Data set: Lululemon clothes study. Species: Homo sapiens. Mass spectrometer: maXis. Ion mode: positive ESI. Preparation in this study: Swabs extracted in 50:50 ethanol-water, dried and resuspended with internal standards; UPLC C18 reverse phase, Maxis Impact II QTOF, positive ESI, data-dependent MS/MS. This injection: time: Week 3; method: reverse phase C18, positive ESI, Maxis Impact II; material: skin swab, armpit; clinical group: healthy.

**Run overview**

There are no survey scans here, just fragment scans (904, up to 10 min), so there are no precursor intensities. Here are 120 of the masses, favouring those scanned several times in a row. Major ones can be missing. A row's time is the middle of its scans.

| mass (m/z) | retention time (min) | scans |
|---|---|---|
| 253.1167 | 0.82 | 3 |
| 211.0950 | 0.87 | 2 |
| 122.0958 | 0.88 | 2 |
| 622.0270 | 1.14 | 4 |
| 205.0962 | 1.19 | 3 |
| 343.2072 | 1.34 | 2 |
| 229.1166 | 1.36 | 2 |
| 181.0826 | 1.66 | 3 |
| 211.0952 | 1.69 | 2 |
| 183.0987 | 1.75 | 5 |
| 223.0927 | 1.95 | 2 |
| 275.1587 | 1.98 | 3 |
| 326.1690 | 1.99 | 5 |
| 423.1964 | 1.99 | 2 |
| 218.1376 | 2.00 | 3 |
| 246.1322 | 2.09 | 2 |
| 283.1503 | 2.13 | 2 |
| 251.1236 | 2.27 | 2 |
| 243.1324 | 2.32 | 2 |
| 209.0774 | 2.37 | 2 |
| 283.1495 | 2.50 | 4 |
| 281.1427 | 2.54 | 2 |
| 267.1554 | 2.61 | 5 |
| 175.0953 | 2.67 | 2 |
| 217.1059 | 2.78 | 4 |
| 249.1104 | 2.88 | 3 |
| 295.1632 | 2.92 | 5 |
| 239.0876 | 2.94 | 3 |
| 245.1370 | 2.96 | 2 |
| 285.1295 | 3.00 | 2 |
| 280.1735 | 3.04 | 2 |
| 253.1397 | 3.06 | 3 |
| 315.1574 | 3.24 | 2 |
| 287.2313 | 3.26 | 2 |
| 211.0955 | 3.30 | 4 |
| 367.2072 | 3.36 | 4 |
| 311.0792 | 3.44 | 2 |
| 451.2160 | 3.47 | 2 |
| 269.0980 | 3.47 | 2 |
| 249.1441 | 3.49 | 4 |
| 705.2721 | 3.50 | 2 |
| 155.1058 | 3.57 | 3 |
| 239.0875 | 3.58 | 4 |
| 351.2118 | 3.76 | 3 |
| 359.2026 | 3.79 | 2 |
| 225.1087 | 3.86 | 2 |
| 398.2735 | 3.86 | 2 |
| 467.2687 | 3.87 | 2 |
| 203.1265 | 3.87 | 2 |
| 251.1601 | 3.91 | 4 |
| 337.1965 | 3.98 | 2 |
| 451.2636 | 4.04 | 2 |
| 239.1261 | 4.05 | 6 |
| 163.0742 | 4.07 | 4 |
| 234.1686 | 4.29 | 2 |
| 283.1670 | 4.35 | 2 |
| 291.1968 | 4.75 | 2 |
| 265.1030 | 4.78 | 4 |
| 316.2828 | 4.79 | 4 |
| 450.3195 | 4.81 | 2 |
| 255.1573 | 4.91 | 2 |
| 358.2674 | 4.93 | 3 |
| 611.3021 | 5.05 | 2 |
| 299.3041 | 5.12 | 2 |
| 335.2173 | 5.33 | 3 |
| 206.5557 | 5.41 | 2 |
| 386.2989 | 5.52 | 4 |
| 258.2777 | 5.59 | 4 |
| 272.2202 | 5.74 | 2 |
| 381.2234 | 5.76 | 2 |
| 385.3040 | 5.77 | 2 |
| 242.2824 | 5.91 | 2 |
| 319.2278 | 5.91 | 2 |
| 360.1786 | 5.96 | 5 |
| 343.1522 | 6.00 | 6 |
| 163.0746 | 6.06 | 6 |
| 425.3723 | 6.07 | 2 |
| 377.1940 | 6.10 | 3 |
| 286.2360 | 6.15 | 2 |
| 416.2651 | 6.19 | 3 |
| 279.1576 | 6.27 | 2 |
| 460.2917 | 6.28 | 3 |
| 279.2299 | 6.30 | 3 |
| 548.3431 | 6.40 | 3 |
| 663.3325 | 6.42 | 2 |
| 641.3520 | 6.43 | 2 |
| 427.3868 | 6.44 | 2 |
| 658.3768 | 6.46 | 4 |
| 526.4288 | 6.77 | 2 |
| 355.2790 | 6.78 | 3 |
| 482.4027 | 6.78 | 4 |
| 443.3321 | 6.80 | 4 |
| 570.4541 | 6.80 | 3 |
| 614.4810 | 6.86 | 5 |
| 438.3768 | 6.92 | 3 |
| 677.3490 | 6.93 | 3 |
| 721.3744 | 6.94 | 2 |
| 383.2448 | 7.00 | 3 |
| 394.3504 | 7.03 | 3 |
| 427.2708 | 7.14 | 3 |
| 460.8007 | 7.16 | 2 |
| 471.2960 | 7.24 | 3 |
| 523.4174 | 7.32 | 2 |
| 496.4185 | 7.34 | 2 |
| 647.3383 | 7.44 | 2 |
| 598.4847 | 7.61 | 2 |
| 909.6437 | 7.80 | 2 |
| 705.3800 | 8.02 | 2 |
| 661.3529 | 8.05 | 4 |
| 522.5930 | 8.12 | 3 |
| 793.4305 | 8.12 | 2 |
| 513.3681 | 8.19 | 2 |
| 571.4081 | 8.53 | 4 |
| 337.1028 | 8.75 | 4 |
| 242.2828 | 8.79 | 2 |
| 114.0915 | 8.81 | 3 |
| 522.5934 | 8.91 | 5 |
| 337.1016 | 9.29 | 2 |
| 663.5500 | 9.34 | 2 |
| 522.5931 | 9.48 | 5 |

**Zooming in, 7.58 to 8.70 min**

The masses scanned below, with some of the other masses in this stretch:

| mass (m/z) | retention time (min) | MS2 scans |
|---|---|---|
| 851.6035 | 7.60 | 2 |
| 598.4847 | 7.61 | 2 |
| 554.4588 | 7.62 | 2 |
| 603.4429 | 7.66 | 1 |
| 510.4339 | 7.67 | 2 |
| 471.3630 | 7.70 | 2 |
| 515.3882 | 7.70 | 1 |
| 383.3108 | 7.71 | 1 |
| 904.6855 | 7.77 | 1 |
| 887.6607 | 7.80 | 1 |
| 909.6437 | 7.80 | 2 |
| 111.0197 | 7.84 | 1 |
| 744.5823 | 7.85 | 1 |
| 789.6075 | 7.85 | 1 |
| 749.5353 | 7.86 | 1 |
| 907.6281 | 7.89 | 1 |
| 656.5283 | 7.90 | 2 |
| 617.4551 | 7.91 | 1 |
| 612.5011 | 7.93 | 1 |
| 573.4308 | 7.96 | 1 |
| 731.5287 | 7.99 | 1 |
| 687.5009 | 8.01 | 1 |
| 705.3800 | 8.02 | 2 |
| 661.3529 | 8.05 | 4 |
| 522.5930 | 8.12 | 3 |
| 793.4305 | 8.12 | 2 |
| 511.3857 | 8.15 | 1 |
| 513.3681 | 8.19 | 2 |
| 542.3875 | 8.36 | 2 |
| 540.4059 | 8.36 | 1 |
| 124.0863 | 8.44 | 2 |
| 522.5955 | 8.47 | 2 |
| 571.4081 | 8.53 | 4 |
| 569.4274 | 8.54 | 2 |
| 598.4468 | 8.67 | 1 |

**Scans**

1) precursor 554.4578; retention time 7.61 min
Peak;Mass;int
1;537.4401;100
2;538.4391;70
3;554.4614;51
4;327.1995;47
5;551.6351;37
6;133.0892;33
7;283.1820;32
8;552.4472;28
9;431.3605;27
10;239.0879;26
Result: The ion is C29H64NO8+. A better scan would help confirm this.

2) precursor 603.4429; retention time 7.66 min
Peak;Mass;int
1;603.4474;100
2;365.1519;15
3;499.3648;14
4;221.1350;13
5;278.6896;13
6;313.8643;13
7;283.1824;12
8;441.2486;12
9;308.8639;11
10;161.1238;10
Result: The ion is C31H64NaO9+. Another ion of the same compound would help confirm this.

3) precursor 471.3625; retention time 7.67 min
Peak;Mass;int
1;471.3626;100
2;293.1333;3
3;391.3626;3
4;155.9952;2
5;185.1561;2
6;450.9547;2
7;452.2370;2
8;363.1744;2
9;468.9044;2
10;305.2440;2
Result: Best ion formula, uncertain: C25H52NaO6+. Another ion of the same compound would help confirm this.

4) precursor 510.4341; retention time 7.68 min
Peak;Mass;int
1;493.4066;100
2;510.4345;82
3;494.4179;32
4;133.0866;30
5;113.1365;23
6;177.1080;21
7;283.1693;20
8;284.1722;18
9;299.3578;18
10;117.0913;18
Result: The ion is C27H60NO7+. A better scan would help confirm this.

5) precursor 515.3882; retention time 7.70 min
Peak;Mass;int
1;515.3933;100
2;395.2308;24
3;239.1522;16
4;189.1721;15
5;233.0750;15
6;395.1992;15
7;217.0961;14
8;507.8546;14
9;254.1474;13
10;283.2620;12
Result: Best ion formula, uncertain: C27H56NaO7+. Another ion of the same compound would help confirm this. Some main peaks are unassigned, so the spectrum may be mixed.

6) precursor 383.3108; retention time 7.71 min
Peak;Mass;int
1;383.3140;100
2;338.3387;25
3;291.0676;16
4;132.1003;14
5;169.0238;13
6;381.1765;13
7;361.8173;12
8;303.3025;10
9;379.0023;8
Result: The ion is C21H44NaO4+. Another ion of the same compound would help confirm this.

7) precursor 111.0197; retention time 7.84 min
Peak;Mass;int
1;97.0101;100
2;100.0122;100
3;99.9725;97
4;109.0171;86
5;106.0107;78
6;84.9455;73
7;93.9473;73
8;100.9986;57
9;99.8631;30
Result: Best ion formula, uncertain: C2H8O3P+. A better scan would help confirm this. Some main peaks are unassigned, so the spectrum may be mixed.

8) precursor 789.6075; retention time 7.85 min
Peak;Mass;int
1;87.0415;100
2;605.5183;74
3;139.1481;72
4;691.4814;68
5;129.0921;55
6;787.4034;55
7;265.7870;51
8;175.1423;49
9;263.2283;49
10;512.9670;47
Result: By mass alone: 139.1481 C10H19+.

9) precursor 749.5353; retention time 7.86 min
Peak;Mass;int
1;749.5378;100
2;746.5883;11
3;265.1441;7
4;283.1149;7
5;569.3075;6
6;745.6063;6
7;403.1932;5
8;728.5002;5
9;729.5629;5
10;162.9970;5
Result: Best ion formula, uncertain: C40H78O10P+.

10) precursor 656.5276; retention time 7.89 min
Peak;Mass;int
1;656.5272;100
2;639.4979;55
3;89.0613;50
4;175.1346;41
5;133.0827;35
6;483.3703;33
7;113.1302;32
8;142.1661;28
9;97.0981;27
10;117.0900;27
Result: Mass differences fit NH3 to 639.4979. By mass alone: 89.0613 C4H9O2+.

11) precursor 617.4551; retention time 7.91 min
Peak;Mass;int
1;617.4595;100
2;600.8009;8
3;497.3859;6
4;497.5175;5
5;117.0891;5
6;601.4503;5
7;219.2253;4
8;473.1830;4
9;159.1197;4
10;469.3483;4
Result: Best ion formula, uncertain: C32H66NaO9+. Another ion of the same compound would help confirm this.

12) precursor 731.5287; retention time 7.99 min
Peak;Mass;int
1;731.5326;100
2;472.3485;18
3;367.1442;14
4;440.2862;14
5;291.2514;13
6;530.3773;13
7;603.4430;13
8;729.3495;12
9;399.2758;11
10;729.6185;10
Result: Best ion formula, uncertain: C38H76NaO11+. Another ion of the same compound would help confirm this.

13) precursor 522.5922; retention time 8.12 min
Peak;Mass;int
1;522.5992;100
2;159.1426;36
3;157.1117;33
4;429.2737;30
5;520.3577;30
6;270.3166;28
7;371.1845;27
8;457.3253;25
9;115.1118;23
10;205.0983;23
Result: Best ion formula, uncertain: C36H76N+. A better scan would help confirm this. Some main peaks are unassigned, so the spectrum may be mixed.

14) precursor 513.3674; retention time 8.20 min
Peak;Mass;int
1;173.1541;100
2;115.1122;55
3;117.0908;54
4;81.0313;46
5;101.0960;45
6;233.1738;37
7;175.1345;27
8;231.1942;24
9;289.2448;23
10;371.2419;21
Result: Tentative formulas, best first: C31H49N2O4+, score 0.16.

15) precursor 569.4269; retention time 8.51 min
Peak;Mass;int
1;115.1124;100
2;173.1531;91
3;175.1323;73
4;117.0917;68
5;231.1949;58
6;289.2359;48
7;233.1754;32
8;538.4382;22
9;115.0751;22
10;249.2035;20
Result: Best ion formula, uncertain: C29H61O10+. Confidence 0.59.
Peak assignments:
- 115.0751 = C6H11O2+
- 115.1124 = C7H15O+
- 117.0917 = C6H13O2+
- 173.1531 = C10H21O2+
- 175.1323 = C9H19O3+
- 231.1949 = C13H27O3+
- 233.1754 = C12H25O4+
- 249.2035 = C13H29O4+
- 289.2359 = C16H33O4+

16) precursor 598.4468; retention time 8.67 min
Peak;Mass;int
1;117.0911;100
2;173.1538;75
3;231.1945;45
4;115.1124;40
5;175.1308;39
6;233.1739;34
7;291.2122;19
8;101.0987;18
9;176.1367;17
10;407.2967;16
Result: C30H64NO10+; most likely C30H60O10 as [M+NH4]+. No structure assigned. Confidence 0.70.
Peak assignments:
- 115.1124 = C7H15O+
- 117.0911 = C6H13O2+
- 173.1538 = C10H21O2+
- 231.1945 = C13H27O3+
- 233.1739 = C12H25O4+
- 291.2122 = C22H27+
- 407.2967 = C21H43O7+

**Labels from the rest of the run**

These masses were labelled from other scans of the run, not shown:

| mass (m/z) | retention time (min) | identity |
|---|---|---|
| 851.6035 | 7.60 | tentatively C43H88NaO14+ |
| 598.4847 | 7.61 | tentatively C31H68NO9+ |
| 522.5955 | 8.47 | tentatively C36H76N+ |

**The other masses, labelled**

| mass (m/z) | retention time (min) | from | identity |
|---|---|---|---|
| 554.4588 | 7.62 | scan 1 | probably C29H64NO8+ |
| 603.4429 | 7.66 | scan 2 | probably C31H64NaO9+ |
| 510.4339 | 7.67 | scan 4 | probably C27H60NO7+ |
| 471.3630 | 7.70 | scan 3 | tentatively C25H52NaO6+ |
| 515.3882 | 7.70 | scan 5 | tentatively C27H56NaO7+ (the spectrum may be mixed) |
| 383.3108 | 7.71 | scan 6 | probably C21H44NaO4+ |
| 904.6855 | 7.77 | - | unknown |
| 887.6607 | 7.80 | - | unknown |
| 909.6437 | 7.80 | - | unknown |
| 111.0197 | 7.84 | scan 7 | tentatively C2H8O3P+ (the spectrum may be mixed) |
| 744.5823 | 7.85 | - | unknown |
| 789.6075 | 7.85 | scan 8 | unknown |
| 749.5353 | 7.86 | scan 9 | tentatively C40H78O10P+ |
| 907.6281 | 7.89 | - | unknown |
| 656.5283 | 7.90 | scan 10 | unknown |
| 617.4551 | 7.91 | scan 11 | tentatively C32H66NaO9+ |
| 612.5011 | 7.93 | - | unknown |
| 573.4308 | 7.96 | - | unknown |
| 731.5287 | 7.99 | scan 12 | tentatively C38H76NaO11+ |
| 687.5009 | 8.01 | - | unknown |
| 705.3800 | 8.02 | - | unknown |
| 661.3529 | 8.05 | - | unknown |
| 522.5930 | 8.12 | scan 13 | tentatively C36H76N+ (the spectrum may be mixed) |
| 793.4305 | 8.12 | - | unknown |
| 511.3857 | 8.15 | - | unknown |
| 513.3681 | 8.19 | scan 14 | unknown |
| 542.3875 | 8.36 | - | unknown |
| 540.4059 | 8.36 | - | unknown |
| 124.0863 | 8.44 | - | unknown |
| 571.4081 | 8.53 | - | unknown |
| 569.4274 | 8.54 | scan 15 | tentatively C29H61O10+ |
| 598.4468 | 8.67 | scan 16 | probably C30H60O10 [M+NH4]+ |